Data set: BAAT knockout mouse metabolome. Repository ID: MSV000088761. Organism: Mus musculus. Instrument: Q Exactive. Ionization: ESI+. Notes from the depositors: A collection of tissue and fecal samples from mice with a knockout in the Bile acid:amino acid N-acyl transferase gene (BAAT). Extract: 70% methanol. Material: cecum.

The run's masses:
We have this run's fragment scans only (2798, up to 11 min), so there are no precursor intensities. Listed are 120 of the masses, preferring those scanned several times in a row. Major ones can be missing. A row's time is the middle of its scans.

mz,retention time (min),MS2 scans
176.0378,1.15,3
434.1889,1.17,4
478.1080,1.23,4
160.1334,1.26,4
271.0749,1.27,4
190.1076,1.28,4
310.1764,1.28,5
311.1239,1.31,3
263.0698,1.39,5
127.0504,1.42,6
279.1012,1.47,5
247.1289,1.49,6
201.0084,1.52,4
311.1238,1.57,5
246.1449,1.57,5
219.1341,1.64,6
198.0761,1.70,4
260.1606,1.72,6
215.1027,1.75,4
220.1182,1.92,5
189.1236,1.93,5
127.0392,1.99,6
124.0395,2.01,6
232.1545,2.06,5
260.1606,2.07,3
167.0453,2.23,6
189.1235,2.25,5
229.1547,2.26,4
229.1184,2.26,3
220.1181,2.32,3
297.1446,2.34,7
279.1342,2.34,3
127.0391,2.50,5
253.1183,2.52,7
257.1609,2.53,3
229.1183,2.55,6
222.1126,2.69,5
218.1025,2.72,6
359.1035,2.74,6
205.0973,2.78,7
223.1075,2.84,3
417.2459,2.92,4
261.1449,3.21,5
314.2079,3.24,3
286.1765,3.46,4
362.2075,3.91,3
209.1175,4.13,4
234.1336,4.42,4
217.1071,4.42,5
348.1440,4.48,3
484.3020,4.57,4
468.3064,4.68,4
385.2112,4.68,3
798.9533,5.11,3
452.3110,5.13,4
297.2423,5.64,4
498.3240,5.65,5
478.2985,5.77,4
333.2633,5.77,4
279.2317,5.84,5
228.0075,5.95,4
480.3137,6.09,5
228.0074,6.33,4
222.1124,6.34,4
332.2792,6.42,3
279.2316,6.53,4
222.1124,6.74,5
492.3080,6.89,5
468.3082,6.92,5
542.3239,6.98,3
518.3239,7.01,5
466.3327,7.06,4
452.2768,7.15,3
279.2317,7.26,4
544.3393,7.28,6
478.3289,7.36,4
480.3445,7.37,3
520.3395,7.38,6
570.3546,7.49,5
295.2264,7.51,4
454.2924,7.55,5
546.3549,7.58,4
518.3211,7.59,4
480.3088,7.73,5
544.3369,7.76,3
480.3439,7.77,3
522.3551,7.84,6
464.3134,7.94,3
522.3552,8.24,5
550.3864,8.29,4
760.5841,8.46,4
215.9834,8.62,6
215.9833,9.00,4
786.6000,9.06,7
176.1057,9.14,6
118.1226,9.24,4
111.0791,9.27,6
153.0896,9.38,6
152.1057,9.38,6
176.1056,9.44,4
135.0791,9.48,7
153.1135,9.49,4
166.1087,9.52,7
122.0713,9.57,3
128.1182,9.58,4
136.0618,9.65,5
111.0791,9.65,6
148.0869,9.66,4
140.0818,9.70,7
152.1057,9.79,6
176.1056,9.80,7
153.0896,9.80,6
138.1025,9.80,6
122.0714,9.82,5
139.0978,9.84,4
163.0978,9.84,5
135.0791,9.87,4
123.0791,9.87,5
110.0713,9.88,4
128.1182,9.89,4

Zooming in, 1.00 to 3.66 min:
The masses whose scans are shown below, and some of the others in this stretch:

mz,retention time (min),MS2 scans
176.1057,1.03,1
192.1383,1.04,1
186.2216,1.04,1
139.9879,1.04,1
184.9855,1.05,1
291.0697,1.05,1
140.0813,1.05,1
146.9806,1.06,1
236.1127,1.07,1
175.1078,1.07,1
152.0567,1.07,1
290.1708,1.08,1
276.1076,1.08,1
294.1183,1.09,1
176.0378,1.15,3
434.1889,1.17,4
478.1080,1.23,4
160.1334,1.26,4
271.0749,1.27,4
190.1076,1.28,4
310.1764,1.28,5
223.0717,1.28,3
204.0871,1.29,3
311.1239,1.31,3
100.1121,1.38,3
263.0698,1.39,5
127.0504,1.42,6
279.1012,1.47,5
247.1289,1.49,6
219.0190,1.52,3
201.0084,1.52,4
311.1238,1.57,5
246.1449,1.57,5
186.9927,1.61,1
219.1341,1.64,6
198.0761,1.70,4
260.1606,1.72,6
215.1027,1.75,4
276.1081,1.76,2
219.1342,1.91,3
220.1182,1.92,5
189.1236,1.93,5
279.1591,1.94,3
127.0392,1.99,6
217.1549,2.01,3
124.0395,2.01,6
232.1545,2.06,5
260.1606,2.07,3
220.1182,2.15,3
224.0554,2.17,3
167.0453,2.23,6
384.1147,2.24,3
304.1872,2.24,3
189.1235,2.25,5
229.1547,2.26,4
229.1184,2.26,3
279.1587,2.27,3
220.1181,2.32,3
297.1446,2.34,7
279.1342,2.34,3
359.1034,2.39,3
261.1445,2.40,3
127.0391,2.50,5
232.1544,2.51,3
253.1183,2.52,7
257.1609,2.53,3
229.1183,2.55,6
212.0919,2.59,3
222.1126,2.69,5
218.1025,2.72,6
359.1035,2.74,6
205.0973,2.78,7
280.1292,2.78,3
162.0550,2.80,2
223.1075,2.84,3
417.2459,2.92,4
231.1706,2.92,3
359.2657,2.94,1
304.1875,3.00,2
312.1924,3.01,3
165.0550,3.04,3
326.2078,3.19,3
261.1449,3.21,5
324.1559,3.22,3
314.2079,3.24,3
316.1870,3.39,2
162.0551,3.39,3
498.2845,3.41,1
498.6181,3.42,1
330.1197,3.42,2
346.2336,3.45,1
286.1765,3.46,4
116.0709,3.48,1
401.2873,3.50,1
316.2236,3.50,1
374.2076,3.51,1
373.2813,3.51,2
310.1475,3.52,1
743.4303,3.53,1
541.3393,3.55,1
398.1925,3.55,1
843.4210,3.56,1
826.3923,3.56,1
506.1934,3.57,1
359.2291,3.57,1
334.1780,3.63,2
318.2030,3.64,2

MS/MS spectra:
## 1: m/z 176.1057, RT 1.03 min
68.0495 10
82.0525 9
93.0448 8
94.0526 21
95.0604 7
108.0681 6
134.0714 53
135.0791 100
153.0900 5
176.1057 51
By mass alone: 134.0714 C7H8N3+, 68.0495 C4H6N+. Formula: undetermined. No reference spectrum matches.

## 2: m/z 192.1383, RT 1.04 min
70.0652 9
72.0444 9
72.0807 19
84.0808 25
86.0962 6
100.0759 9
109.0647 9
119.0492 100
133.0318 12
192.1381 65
[M+H]+ of C12H17NO; best candidate, uncertain: DEET, CCN(CC)C(=O)c1cccc(C)c1. (p = 0.63). Class: Benzene and substituted derivatives.
Candidates for C12H17NO [M+H]+, with the chance of each: 0.63 DEET, CCN(CC)C(=O)c1cccc(C)c1; 0.09 N,N-diethyl-4-methylbenzamide, CCN(CC)C(=O)c1ccc(C)cc1; 0.05 N,N-diethyl-2-methylbenzamide, CCN(CC)C(=O)c1ccccc1C; 0.23 something else
Assigned peaks: 70.0652 = C4H8N+ (loss of C8H10O); 72.0444 = C3H6NO+ (loss of C9H12); 72.0807 = C4H10N+ (loss of C8H8O); 84.0808 = C5H10N+ (loss of C7H8O); 86.0962 = C5H12N+ (loss of C7H6O); 100.0759 = C5H10NO+ (loss of C7H8); 109.0647 = C7H9O+ (loss of C5H9N); 119.0492 = C8H7O+ (loss of C4H11N); 192.1381 = C12H18NO+ precursor

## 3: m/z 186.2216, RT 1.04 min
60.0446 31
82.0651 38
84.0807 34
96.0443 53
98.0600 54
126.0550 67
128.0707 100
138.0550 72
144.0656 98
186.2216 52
Ion formula probably C12H28N+. This scan alone may not settle the call. Some main peaks are unassigned, so the spectrum may be mixed.

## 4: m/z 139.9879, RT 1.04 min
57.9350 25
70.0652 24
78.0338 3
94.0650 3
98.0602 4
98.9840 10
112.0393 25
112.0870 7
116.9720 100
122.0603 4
Likely inorganic or metal-containing ion. (p = 0.80)

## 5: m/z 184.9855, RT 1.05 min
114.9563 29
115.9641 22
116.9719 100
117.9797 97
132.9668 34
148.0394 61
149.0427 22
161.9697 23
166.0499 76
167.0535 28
Likely inorganic or metal-containing ion. This scan alone may not settle the call. (p = 0.78)

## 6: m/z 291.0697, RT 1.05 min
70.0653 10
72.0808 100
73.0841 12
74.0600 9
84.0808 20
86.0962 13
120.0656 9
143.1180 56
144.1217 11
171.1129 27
[M+Na]+ of C10H12N4O5; best candidate, uncertain: Inosine, O=c1nc[nH]c2c1ncn2C1OC(CO)C(O)C1O. This scan alone may not settle the call. (p = 0.61).
Candidates for C10H12N4O5 [M+Na]+, with the chance of each: 0.61 Inosine, O=c1nc[nH]c2c1ncn2C1OC(CO)C(O)C1O; 0.03 2-(hydroxymethyl)-5-(7H-purin-6-yloxy)oxolane-3,4-diol, OCC1OC(Oc2ncnc3nc[nH]c23)C(O)C1O; 0.36 something else
Assigned peaks: 70.0653 = C4H8N+; 72.0808 = C4H10N+; 74.0600 = C3H8NO+; 84.0808 = C5H10N+; 120.0656 = C4H10NO3+ (loss of C6H2N3NaO2)

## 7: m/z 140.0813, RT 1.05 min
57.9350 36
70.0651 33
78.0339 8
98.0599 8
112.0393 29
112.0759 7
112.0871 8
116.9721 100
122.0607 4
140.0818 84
Composition C6H10N3O+; not identified further. This scan alone may not settle the call.

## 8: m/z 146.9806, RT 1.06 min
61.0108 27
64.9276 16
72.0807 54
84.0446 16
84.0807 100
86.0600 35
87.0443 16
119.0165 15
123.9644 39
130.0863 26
Likely inorganic or metal-containing ion. This scan alone may not settle the call. (p = 0.72)

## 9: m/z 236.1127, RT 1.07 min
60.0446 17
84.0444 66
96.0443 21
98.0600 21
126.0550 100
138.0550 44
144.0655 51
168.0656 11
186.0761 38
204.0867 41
[M+H]+ of C9H17NO6; probably Methyl 2-acetamido-2-deoxy-glucopyranoside, COC1OC(CO)C(O)C(O)C1NC(C)=O or a near isomer. (p = 0.84). Class: Organooxygen compounds.
Candidates for C9H17NO6 [M+H]+, with the chance of each: 0.30 Methyl 2-acetamido-2-deoxy-glucopyranoside, COC1OC(CO)C(O)C(O)C1NC(C)=O; 0.04 COC1OC(CO)C(O)C(NC(C)=O)C1O; 0.03 COC1OC(C(O)CO)C(O)C1NC(C)=O; 0.63 something else
Assigned peaks: 60.0446 = C2H6NO+ (loss of C7H12O5); 84.0444 = C4H6NO+ (loss of C5H12O5); 96.0443 = C5H6NO+; 98.0600 = C5H8NO+ (loss of C4H10O5); 126.0550 = C6H8NO2+; 138.0550 = C7H8NO2+; 144.0655 = C6H10NO3+ (loss of C3H8O3); 168.0656 = C8H10NO3+; 186.0761 = C8H12NO4+; 204.0867 = C8H14NO5+ (loss of CH4O)

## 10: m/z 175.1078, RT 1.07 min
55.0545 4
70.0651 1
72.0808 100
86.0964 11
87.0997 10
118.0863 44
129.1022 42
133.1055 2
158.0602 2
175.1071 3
[M+H]+ of C7H14N2O3; probably Gly-Val, CC(C)C(NC(=O)CN)C(=O)O or a near isomer. (p = 0.80). Class: Carboxylic acids and derivatives.
Assigned peaks: 72.0808 = C4H10N+ (loss of C3H5NO3); 86.0964 = C5H12N+ (loss of C2H3NO3); 118.0863 = C5H12NO2+ (loss of C2H3NO); 129.1022 = C6H13N2O+ (loss of CH2O2); 175.1071 = C7H15N2O3+ precursor

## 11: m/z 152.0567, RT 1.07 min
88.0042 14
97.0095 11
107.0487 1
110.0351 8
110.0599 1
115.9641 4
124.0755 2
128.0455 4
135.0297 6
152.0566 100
Composition C5H6N5O+; not identified further. This scan alone may not settle the call.

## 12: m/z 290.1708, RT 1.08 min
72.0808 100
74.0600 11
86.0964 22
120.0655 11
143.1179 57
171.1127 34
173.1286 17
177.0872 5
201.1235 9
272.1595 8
Tentatively Val-Ala-Thr, CC(NC(=O)C(N)C(C)C)C(=O)NC(C(=O)O)C(C)O or a related isomer (C12H23N3O5, [M+H]+). (p = 0.58).
Assigned peaks: 72.0808 = C4H10N+; 74.0600 = C3H8NO+; 86.0964 = C5H12N+; 120.0655 = C4H10NO3+ (loss of C8H14N2O2); 143.1179 = C7H15N2O+ (loss of C5H9NO4); 171.1127 = C8H15N2O2+ (loss of C4H9NO3); 173.1286 = C8H17N2O2+ (loss of C4H7NO3); 177.0872 = C6H13N2O4+ (loss of C6H11NO); 201.1235 = C9H17N2O3+ (loss of C3H7NO2); 272.1595 = C12H22N3O4+ (loss of H2O)

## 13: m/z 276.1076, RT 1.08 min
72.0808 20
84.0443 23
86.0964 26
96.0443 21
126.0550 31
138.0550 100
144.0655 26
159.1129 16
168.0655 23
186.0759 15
[M+H-H2O]+ of C11H19NO8; best candidate, uncertain: N-Acetylmuramic Acid, CC(=O)NC1C(O)OC(CO)C(O)C1OC(C)C(=O)O. (p = 0.62). Class: Organooxygen compounds.
Candidates, with the chance of each: 0.69 N-Acetylmuramic Acid, CC(=O)NC1C(O)OC(CO)C(O)C1OC(C)C(=O)O as [M+H-H2O]+; 0.18 CC(O)=NC1C2OCC(O2)C(O)C1OC(C)C(=O)O as [M+H]+; 0.13 something else
Assigned peaks: 72.0808 = C4H10N+; 84.0443 = C4H6NO+ (loss of C7H12O6); 86.0964 = C5H12N+ (loss of C6H6O7); 96.0443 = C5H6NO+ (loss of C6H12O6); 126.0550 = C6H8NO2+ (loss of C5H10O5); 138.0550 = C7H8NO2+ (loss of C4H10O5); 144.0655 = C6H10NO3+ (loss of C5H8O4); 168.0655 = C8H10NO3+ (loss of C3H8O4); 186.0759 = C8H12NO4+ (loss of C3H6O3)

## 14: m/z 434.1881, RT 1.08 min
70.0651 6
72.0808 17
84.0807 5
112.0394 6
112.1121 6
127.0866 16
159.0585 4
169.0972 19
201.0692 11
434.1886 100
Likely formula C17H31N5O4S2 ([M+H]+, ion C17H32N5O4S2+). (p = 0.85). Class: Carboxylic acids and derivatives.
Assigned peaks: 70.0651 = C4H8N+; 72.0808 = C4H10N+; 84.0807 = C5H10N+; 112.0394 = C5H6NO2+; 112.1121 = C7H14N+; 127.0866 = C6H11N2O+; 159.0585 = C6H11N2OS+; 169.0972 = C8H13N2O2+; 434.1886 = C17H32N5O4S2+ precursor

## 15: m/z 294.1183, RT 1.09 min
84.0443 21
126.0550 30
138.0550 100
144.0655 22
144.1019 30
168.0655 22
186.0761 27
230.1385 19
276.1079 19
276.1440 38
Elutes with scan 13, and together they fit one molecule, C11H19NO8, as [M+H-H2O]+ there and [M+H]+ here. [M+H]+ of C11H19NO8; best candidate, uncertain: N-Acetylmuramic Acid, CC(=O)NC1C(O)OC(CO)C(O)C1OC(C)C(=O)O. (p = 0.61). Class: Organooxygen compounds.
Candidates for C11H19NO8 [M+H]+, with the chance of each: 0.68 N-Acetylmuramic Acid, CC(=O)NC1C(O)OC(CO)C(O)C1OC(C)C(=O)O; 0.32 something else
Assigned peaks: 84.0443 = C4H6NO+; 126.0550 = C6H8NO2+ (loss of C5H12O6); 138.0550 = C7H8NO2+; 144.0655 = C6H10NO3+ (loss of C5H10O5); 144.1019 = C7H14NO2+ (loss of C4H6O6); 168.0655 = C8H10NO3+; 186.0761 = C8H12NO4+ (loss of C3H8O4); 276.1079 = C11H18NO7+ (loss of H2O)

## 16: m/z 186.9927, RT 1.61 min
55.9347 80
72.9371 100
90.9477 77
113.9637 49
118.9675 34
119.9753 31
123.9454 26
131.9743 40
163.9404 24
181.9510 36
Likely inorganic or metal-containing ion. (p = 0.80)

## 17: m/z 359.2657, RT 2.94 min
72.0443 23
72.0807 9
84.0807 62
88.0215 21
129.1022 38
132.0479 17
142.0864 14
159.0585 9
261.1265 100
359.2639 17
Likely formula C17H34N4O4 ([M+H]+, ion C17H35N4O4+).

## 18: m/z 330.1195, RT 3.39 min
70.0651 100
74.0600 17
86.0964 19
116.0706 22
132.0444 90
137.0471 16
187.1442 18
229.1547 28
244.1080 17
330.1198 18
Likely formula C15H15N5O4 ([M+H]+, ion C15H16N5O4+). (p = 0.75).
Assigned peaks: 70.0651 = C4H8N+; 74.0600 = C3H8NO+; 116.0706 = C5H10NO2+; 132.0444 = C8H6NO+ (loss of C7H10N4O3); 137.0471 = C7H7NO2+•; 244.1080 = C13H14N3O2+ (loss of C2H2N2O2); 330.1198 = C15H16N5O4+ precursor

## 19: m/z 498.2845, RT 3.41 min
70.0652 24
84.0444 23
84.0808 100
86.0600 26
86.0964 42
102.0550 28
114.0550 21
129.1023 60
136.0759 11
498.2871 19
By mass alone: 136.0759 C8H10NO+, 129.1023 C6H13N2O+, 114.0550 C5H8NO2+, 102.0550 C4H8NO2+, 86.0964 C5H12N+, 86.0600 C4H8NO+, 84.0808 C5H10N+, 84.0444 C4H6NO+, 70.0652 C4H8N+. Commonly read as 86.0964 (leucine or isoleucine immonium), 84.0808 (lysine or pipecolate immonium), 84.0444 (glutamate or glutamine fragment), though other structures fit. Formula: undetermined. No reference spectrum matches.

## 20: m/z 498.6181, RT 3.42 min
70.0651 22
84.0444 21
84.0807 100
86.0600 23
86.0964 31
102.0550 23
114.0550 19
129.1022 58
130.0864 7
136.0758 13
By mass alone: 136.0758 C8H10NO+, 130.0864 C6H12NO2+, 129.1022 C6H13N2O+, 114.0550 C5H8NO2+, 102.0550 C4H8NO2+, 86.0964 C5H12N+, 86.0600 C4H8NO+, 84.0807 C5H10N+, 84.0444 C4H6NO+, 70.0651 C4H8N+. Commonly read as 86.0964 (leucine or isoleucine immonium), 84.0807 (lysine or pipecolate immonium), 84.0444 (glutamate or glutamine fragment), though other structures fit. Formula: undetermined. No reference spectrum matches.

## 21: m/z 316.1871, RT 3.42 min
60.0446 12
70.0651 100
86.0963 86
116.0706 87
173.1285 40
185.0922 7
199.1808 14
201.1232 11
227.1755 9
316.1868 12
Likely formula C14H25N3O5 ([M+H]+, ion C14H26N3O5+). (p = 0.99).
Candidates for C14H25N3O5 [M+H]+, with the chance of each: 0.05 Ser-Ile-Pro, CCC(C)C(NC(=O)C(N)CO)C(=O)N1CCCC1C(=O)O; 0.04 Ser-Leu-Pro, CC(C)CC(NC(=O)C(N)CO)C(=O)N1CCCC1C(=O)O; 0.03 Leu-Ser-Pro, CC(C)CC(N)C(=O)NC(CO)C(=O)N1CCCC1C(=O)O; 0.88 something else
Assigned peaks: 60.0446 = C2H6NO+; 70.0651 = C4H8N+; 86.0963 = C5H12N+; 116.0706 = C5H10NO2+; 173.1285 = C8H17N2O2+ (loss of C6H9NO3); 185.0922 = C8H13N2O3+ (loss of C6H13NO2); 199.1808 = C11H23N2O+ (loss of C3H3NO4); 201.1232 = C9H17N2O3+ (loss of C5H9NO2); 227.1755 = C12H23N2O2+ (loss of C2H3NO3); 316.1868 = C14H26N3O5+ precursor

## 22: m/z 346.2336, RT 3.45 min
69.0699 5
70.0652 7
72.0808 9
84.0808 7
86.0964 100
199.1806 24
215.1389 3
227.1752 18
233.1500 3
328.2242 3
Tentatively Leu-Leu-Thr, CC(C)CC(N)C(=O)NC(CC(C)C)C(=O)NC(C(=O)O)C(C)O or a related isomer (C16H31N3O5, [M+H]+). (p = 0.51). Class: Polypeptides.
Assigned peaks: 69.0699 = C5H9+; 70.0652 = C4H8N+; 72.0808 = C4H10N+; 84.0808 = C5H10N+; 86.0964 = C5H12N+; 199.1806 = C11H23N2O+ (loss of C5H9NO4); 227.1752 = C12H23N2O2+ (loss of C4H9NO3)

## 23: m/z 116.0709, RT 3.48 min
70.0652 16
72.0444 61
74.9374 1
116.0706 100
Ion formula probably C5H10NO2+. (p = 0.90).
Candidates for C5H9NO2 [M+H]+, with the chance of each: 0.07 N,N-dimethyl-3-oxopropanamide, CN(C)C(=O)CC=O; 0.05 N-(3-oxo-propylidenyl)-ethanolamine, O=CCC=NCCO; 0.88 something else
Assigned peaks: 70.0652 = C4H8N+ (loss of CH2O2); 72.0444 = C3H6NO+ (loss of C2H4O); 116.0706 = C5H10NO2+ precursor

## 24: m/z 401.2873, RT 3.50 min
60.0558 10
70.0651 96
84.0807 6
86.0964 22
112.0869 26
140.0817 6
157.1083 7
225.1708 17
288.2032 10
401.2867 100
Tentatively Arg-Ile-Ile, CCC(C)C(NC(=O)C(NC(=O)C(N)CCCN=C(N)N)C(C)CC)C(=O)O or a related isomer (C18H36N6O4, [M+H]+). (p = 0.52). Class: Polypeptides.
Candidates for C18H36N6O4 [M+H]+, with the chance of each: 0.10 Arg-Ile-Ile, CCC(C)C(NC(=O)C(NC(=O)C(N)CCCN=C(N)N)C(C)CC)C(=O)O; 0.05 Arg-Leu-Leu, CC(C)CC(NC(=O)C(CC(C)C)NC(=O)C(N)CCCN=C(N)N)C(=O)O; 0.04 Arg-Leu-Ile, CCC(C)C(NC(=O)C(CC(C)C)NC(=O)C(N)CCCN=C(N)N)C(=O)O; 0.81 something else
Assigned peaks: 70.0651 = C4H8N+; 84.0807 = C5H10N+; 86.0964 = C5H12N+; 112.0869 = C5H10N3+; 140.0817 = C6H10N3O+; 157.1083 = C6H13N4O+; 225.1708 = C11H21N4O+ (loss of C7H16N2O3); 288.2032 = C12H26N5O3+ (loss of C6H11NO); 401.2867 = C18H37N6O4+ precursor

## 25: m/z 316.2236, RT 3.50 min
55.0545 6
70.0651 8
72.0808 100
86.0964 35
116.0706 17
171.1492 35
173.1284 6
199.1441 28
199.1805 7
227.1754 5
[M+H]+ of C15H29N3O4; probably CC(C)C(N)C(=O)NC(C(=O)NC(C(=O)O)C(C)C)C(C)C or a near isomer. (p = 0.70). Class: Polypeptides.
Assigned peaks: 55.0545 = C4H7+; 70.0651 = C4H8N+; 72.0808 = C4H10N+; 86.0964 = C5H12N+; 116.0706 = C5H10NO2+; 171.1492 = C9H19N2O+ (loss of C6H11NO3); 173.1284 = C8H17N2O2+ (loss of C7H13NO2); 199.1441 = C10H19N2O2+ (loss of C5H11NO2); 199.1805 = C11H23N2O+ (loss of C4H7NO3); 227.1754 = C12H23N2O2+ (loss of C3H7NO2)

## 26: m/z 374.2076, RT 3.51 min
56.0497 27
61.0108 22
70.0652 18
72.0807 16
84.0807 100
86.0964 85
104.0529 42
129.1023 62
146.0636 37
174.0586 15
By mass alone: 129.1023 C6H13N2O+, 86.0964 C5H12N+, 84.0807 C5H10N+, 72.0807 C4H10N+, 70.0652 C4H8N+, 56.0497 C3H6N+. Commonly read as 86.0964 (leucine or isoleucine immonium), 84.0807 (lysine or pipecolate immonium), 70.0652 (proline immonium), though other structures fit. Candidate ion formulas, none certain: C20H28N3O4+ 0.46. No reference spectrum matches.

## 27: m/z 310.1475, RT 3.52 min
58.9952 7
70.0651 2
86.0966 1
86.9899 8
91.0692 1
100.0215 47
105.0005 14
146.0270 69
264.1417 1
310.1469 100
Candidate ion formulas, none certain: C16H24NO3S+ 0.87. If right, neutral C16H23NO3S, [M+H]+. Assuming C16H24NO3S+: assigned product ions: 146.0270 C5H8NO2S+, 105.0005 C3H5O2S+, 100.0215 C4H6NS+, 86.9899 C3H3OS+, 58.9952 C2H3S+. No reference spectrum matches.

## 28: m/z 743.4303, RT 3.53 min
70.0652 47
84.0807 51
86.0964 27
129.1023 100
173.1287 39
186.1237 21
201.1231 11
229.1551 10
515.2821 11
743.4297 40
By mass alone: 173.1287 C8H17N2O2+, 129.1023 C6H13N2O+, 86.0964 C5H12N+, 84.0807 C5H10N+, 70.0652 C4H8N+. Commonly read as 86.0964 (leucine or isoleucine immonium), 84.0807 (lysine or pipecolate immonium), 70.0652 (proline immonium), though other structures fit. Formula: undetermined. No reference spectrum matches.

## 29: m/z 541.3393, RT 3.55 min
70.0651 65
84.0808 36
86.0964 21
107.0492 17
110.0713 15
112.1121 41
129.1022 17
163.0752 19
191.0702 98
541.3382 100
Likely formula C30H44N4O5 ([M+H]+, ion C30H45N4O5+). (p = 0.86).
Candidates for C30H44N4O5 [M+H]+, with the chance of each: 0.06 COc1ccc(C=CC(=O)NCCCNCCCCNCCCNC(=O)CCc2ccc(O)cc2)cc1OC (in silico); 0.04 COc1ccc(C=CC(=O)NCCCNCCCCN(CCCN)C(=O)CCc2ccc(O)cc2)cc1OC (in silico); 0.90 something else
Assigned peaks: 70.0651 = C4H8N+; 84.0808 = C5H10N+; 86.0964 = C5H12N+; 107.0492 = C7H7O+; 110.0713 = C5H8N3+; 112.1121 = C7H14N+; 129.1022 = C6H13N2O+; 163.0752 = C10H11O2+; 191.0702 = C11H11O3+; 541.3382 = C30H45N4O5+ precursor

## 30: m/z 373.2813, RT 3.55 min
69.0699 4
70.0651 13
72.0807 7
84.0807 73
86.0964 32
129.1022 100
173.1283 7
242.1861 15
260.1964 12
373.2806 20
Tentatively Leu-Lys-Leu, CC(C)CC(N)C(=O)NC(CCCCN)C(=O)NC(CC(C)C)C(=O)O or a related isomer (C18H36N4O4, [M+H]+). (p = 0.52). Class: Polypeptides.
Assigned peaks: 70.0651 = C4H8N+; 72.0807 = C4H10N+; 84.0807 = C5H10N+; 86.0964 = C5H12N+; 129.1022 = C6H13N2O+; 173.1283 = C8H17N2O2+; 242.1861 = C12H24N3O2+ (loss of C6H13NO2); 260.1964 = C12H26N3O3+ (loss of C6H11NO); 373.2806 = C18H37N4O4+ precursor

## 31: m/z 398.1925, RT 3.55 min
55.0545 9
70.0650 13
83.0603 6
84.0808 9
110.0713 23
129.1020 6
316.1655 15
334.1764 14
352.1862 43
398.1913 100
Ion formula probably C18H28N3O7+. (p = 0.52).
Assigned peaks: 55.0545 = C4H7+; 70.0650 = C4H8N+; 83.0603 = C4H7N2+; 84.0808 = C5H10N+; 110.0713 = C5H8N3+; 129.1020 = C6H13N2O+; 316.1655 = C17H22N3O3+; 334.1764 = C17H24N3O4+ (loss of CH2O2 + H2O); 352.1862 = C17H26N3O5+ (loss of CH2O2); 398.1913 = C18H28N3O7+ precursor

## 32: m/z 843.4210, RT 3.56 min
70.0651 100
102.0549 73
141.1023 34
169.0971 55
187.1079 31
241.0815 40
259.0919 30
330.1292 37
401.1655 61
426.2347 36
Ion formula probably C35H59N10O14+. Another ion of the same compound would help confirm this. (p = 0.81).
Assigned peaks: 70.0651 = C4H8N+; 102.0549 = C4H8NO2+; 141.1023 = C7H13N2O+; 169.0971 = C8H13N2O2+; 187.1079 = C8H15N2O3+; 241.0815 = C10H13N2O5+; 259.0919 = C10H15N2O6+; 330.1292 = C13H20N3O7+

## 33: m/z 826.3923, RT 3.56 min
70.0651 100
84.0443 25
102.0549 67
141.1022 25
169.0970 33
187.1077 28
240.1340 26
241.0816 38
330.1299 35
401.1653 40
Likely formula C35H55N9O14 ([M+H]+, ion C35H56N9O14+). (p = 0.83).
Candidates for C35H55N9O14 [M+H]+, with the chance of each: 0.21 CC(=O)NC(CO)C(=O)NC(CCC(=O)O)C(=O)NC(C)C(=O)NC(C)C(=O)N1CCCC1C(=O)NC(C)C(=O)NC(C)C(=O)N1CCCC1C(=O)NC(C)C(=O)O (in silico); 0.79 something else
Assigned peaks: 70.0651 = C4H8N+; 84.0443 = C4H6NO+; 102.0549 = C4H8NO2+; 141.1022 = C7H13N2O+; 169.0970 = C8H13N2O2+; 187.1077 = C8H15N2O3+; 240.1340 = C11H18N3O3+; 241.0816 = C10H13N2O5+

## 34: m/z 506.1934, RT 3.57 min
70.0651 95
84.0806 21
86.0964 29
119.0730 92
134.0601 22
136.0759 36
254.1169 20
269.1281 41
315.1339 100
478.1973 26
Likely formula C27H27N3O7 ([M+H]+, ion C27H28N3O7+). (p = 0.70). Class: Carboxylic acids and derivatives.
Candidates for C27H27N3O7 [M+H]+, with the chance of each: 0.12 NC1Cc2ccc(O)c(c2)Oc2ccc(cc2)CC(C(=O)O)NC(=O)C(Cc2ccc(O)cc2)NC1=O (in silico); 0.88 something else
Assigned peaks: 70.0651 = C4H8N+; 84.0806 = C5H10N+; 86.0964 = C5H12N+; 119.0730 = C8H9N+•; 134.0601 = C8H8NO+; 136.0759 = C8H10NO+; 254.1169 = C16H16NO2+; 269.1281 = C16H17N2O2+; 315.1339 = C17H19N2O4+ (loss of C10H9NO3); 478.1973 = C26H28N3O6+ (loss of CO)

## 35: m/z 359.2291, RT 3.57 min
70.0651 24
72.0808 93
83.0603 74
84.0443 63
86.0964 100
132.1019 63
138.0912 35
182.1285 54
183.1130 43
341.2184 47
Tentatively Gln-Val-Leu, CC(C)CC(NC(=O)C(NC(=O)C(N)CCC(N)=O)C(C)C)C(=O)O or a related isomer (C16H30N4O5, [M+H]+). (p = 0.52).
Candidates for C16H30N4O5 [M+H]+, with the chance of each: 0.26 Gln-Val-Leu, CC(C)CC(NC(=O)C(NC(=O)C(N)CCC(N)=O)C(C)C)C(=O)O; 0.07 Gln-Val-Ile, CCC(C)C(NC(=O)C(NC(=O)C(N)CCC(N)=O)C(C)C)C(=O)O; 0.67 something else
Assigned peaks: 70.0651 = C4H8N+; 72.0808 = C4H10N+; 83.0603 = C4H7N2+; 84.0443 = C4H6NO+; 86.0964 = C5H12N+; 132.1019 = C6H14NO2+; 138.0912 = C8H12NO+; 182.1285 = C9H16N3O+ (loss of C7H15NO4); 183.1130 = C9H15N2O2+ (loss of C7H16N2O3); 341.2184 = C16H29N4O4+ (loss of H2O)

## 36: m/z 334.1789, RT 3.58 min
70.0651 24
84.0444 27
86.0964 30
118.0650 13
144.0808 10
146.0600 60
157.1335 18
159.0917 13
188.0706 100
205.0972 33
Likely formula C14H27N3O4S ([M+H]+, ion C14H28N3O4S+). (p = 0.96).
Candidates for C14H27N3O4S [M+H]+, with the chance of each: 0.47 Ala-Ile-Met, CCC(C)C(NC(=O)C(C)N)C(=O)NC(CCSC)C(=O)O; 0.53 something else
Assigned peaks: 70.0651 = C4H8N+; 84.0444 = C4H6NO+; 86.0964 = C5H12N+; 118.0650 = C8H8N+; 144.0808 = C10H10N+; 146.0600 = C9H8NO+; 157.1335 = C8H17N2O+ (loss of C6H11NO3S); 159.0917 = C10H11N2+; 205.0972 = C11H13N2O2+

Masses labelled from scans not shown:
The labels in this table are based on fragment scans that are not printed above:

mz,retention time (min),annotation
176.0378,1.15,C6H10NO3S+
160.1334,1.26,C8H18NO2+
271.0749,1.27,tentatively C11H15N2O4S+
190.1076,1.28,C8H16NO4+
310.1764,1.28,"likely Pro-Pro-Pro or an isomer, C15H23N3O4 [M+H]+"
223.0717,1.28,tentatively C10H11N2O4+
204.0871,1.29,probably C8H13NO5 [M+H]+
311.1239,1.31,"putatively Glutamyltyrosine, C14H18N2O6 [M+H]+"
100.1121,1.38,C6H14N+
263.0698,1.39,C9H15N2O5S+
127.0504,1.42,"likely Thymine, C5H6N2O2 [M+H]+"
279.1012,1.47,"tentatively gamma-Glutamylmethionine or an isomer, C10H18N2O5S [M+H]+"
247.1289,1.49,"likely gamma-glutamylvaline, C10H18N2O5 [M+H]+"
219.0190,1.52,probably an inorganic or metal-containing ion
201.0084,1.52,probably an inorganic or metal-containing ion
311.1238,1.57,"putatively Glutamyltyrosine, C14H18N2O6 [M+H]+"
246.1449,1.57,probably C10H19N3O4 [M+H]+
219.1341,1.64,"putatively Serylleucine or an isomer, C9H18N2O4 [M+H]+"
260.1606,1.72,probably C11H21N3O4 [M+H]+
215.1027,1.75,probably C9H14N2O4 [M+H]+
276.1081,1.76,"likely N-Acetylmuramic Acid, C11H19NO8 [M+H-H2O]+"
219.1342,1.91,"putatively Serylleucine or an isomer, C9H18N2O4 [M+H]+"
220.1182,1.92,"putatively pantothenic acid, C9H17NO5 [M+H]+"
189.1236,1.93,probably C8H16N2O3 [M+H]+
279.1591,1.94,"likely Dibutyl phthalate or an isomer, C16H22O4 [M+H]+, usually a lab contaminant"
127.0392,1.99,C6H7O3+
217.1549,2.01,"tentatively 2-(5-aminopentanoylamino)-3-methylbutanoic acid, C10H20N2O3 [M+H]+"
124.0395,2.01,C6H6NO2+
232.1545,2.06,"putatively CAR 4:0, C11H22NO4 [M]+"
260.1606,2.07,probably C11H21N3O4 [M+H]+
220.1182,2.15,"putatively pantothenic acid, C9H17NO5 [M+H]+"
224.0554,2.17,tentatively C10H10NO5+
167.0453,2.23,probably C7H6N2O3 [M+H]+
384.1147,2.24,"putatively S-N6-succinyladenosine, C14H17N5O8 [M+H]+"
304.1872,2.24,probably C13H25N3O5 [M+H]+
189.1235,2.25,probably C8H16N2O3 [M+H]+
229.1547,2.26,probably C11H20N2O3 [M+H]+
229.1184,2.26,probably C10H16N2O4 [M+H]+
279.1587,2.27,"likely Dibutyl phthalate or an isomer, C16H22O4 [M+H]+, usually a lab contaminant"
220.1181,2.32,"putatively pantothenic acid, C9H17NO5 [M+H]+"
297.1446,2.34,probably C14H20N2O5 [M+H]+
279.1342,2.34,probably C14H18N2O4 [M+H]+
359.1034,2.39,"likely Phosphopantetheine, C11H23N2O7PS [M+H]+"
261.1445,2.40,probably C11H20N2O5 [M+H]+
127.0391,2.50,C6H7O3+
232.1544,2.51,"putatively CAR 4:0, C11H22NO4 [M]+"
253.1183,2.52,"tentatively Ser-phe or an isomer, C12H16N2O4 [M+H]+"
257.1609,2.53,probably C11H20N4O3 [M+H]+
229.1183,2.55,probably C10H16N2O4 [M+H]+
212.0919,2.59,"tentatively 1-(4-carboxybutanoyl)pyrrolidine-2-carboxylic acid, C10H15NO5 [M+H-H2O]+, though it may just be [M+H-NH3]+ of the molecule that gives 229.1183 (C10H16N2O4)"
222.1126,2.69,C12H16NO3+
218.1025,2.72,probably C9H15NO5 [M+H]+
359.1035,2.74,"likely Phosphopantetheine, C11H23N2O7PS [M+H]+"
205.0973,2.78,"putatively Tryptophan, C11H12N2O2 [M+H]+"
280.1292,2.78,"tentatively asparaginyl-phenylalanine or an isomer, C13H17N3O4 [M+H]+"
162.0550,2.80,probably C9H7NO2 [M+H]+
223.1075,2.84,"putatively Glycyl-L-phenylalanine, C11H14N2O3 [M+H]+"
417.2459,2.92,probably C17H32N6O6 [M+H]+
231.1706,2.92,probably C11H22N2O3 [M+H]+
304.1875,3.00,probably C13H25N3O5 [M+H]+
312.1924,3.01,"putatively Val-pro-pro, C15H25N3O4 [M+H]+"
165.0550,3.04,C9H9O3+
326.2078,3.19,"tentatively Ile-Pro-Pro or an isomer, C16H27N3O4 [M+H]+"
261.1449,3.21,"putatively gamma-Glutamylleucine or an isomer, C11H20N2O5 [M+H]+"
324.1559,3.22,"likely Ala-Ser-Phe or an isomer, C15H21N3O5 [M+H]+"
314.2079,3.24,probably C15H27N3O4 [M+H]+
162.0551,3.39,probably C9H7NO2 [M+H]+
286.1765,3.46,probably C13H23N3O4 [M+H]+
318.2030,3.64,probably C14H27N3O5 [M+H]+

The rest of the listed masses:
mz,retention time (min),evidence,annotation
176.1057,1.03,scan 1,unlabelled
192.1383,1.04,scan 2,"tentatively DEET, C12H17NO [M+H]+"
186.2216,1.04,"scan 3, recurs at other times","tentatively C12H28N+ (the spectrum may be mixed) (perhaps background, or a peak's tail)"
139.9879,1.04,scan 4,probably an inorganic or metal-containing ion
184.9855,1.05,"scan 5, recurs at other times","probably an inorganic or metal-containing ion (perhaps background, or a peak's tail)"
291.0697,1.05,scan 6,"tentatively Inosine, C10H12N4O5 [M+Na]+"
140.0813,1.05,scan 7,probably C6H10N3O+
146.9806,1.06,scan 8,probably an inorganic or metal-containing ion
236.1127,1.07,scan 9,"likely Methyl 2-acetamido-2-deoxy-glucopyranoside or an isomer, C9H17NO6 [M+H]+"
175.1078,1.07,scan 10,"likely Gly-Val or an isomer, C7H14N2O3 [M+H]+"
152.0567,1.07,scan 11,probably C5H6N5O+
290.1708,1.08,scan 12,"tentatively Val-Ala-Thr or an isomer, C12H23N3O5 [M+H]+"
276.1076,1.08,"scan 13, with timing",probably [M+H-H2O]+ of the molecule that gives 294.1183 (tentatively N-Acetylmuramic Acid)
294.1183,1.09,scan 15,"tentatively N-Acetylmuramic Acid, C11H19NO8 [M+H]+"
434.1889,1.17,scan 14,probably C17H31N5O4S2 [M+H]+
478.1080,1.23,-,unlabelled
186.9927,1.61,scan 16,probably an inorganic or metal-containing ion
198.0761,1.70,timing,probably [M+H-NH3]+ of the molecule that gives 215.1027 (C9H14N2O4)
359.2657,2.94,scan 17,probably C17H34N4O4 [M+H]+
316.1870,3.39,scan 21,probably C14H25N3O5 [M+H]+
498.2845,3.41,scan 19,unlabelled
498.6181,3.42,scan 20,unlabelled
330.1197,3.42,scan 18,probably C15H15N5O4 [M+H]+
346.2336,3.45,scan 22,"tentatively Leu-Leu-Thr or an isomer, C16H31N3O5 [M+H]+"
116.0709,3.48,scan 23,tentatively C5H10NO2+
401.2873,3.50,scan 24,"tentatively Arg-Ile-Ile or an isomer, C18H36N6O4 [M+H]+"
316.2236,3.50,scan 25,"likely CC(C)C(N)C(=O)NC(C(=O)NC(C(=O)O)C(C)C)C(C)C or an isomer, C15H29N3O4 [M+H]+"
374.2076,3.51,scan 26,unlabelled
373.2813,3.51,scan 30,"tentatively Leu-Lys-Leu or an isomer, C18H36N4O4 [M+H]+"
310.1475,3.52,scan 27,unlabelled
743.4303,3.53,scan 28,unlabelled
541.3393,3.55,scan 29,probably C30H44N4O5 [M+H]+
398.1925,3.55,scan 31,tentatively C18H28N3O7+
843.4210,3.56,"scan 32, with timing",probably [M+NH4]+ of the molecule that gives 826.3923 (C35H55N9O14)
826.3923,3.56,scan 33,probably C35H55N9O14 [M+H]+
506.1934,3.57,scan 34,probably C27H27N3O7 [M+H]+
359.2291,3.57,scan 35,"tentatively Gln-Val-Leu or an isomer, C16H30N4O5 [M+H]+"
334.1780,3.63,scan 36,probably C14H27N3O4S [M+H]+

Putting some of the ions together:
- At 1.09 min, 2 masses probably come from one molecule, tentatively N-Acetylmuramic Acid (C11H19NO8): 294.1183 [M+H]+ and 276.1076 [M+H-H2O]+.
- At 1.75 min, 2 masses probably come from one molecule, C9H14N2O4: 215.1027 [M+H]+ and 198.0761 [M+H-NH3]+.
- At 3.56 min, 2 masses probably come from one molecule, C35H55N9O14: 826.3923 [M+H]+ and 843.4210 [M+NH4]+.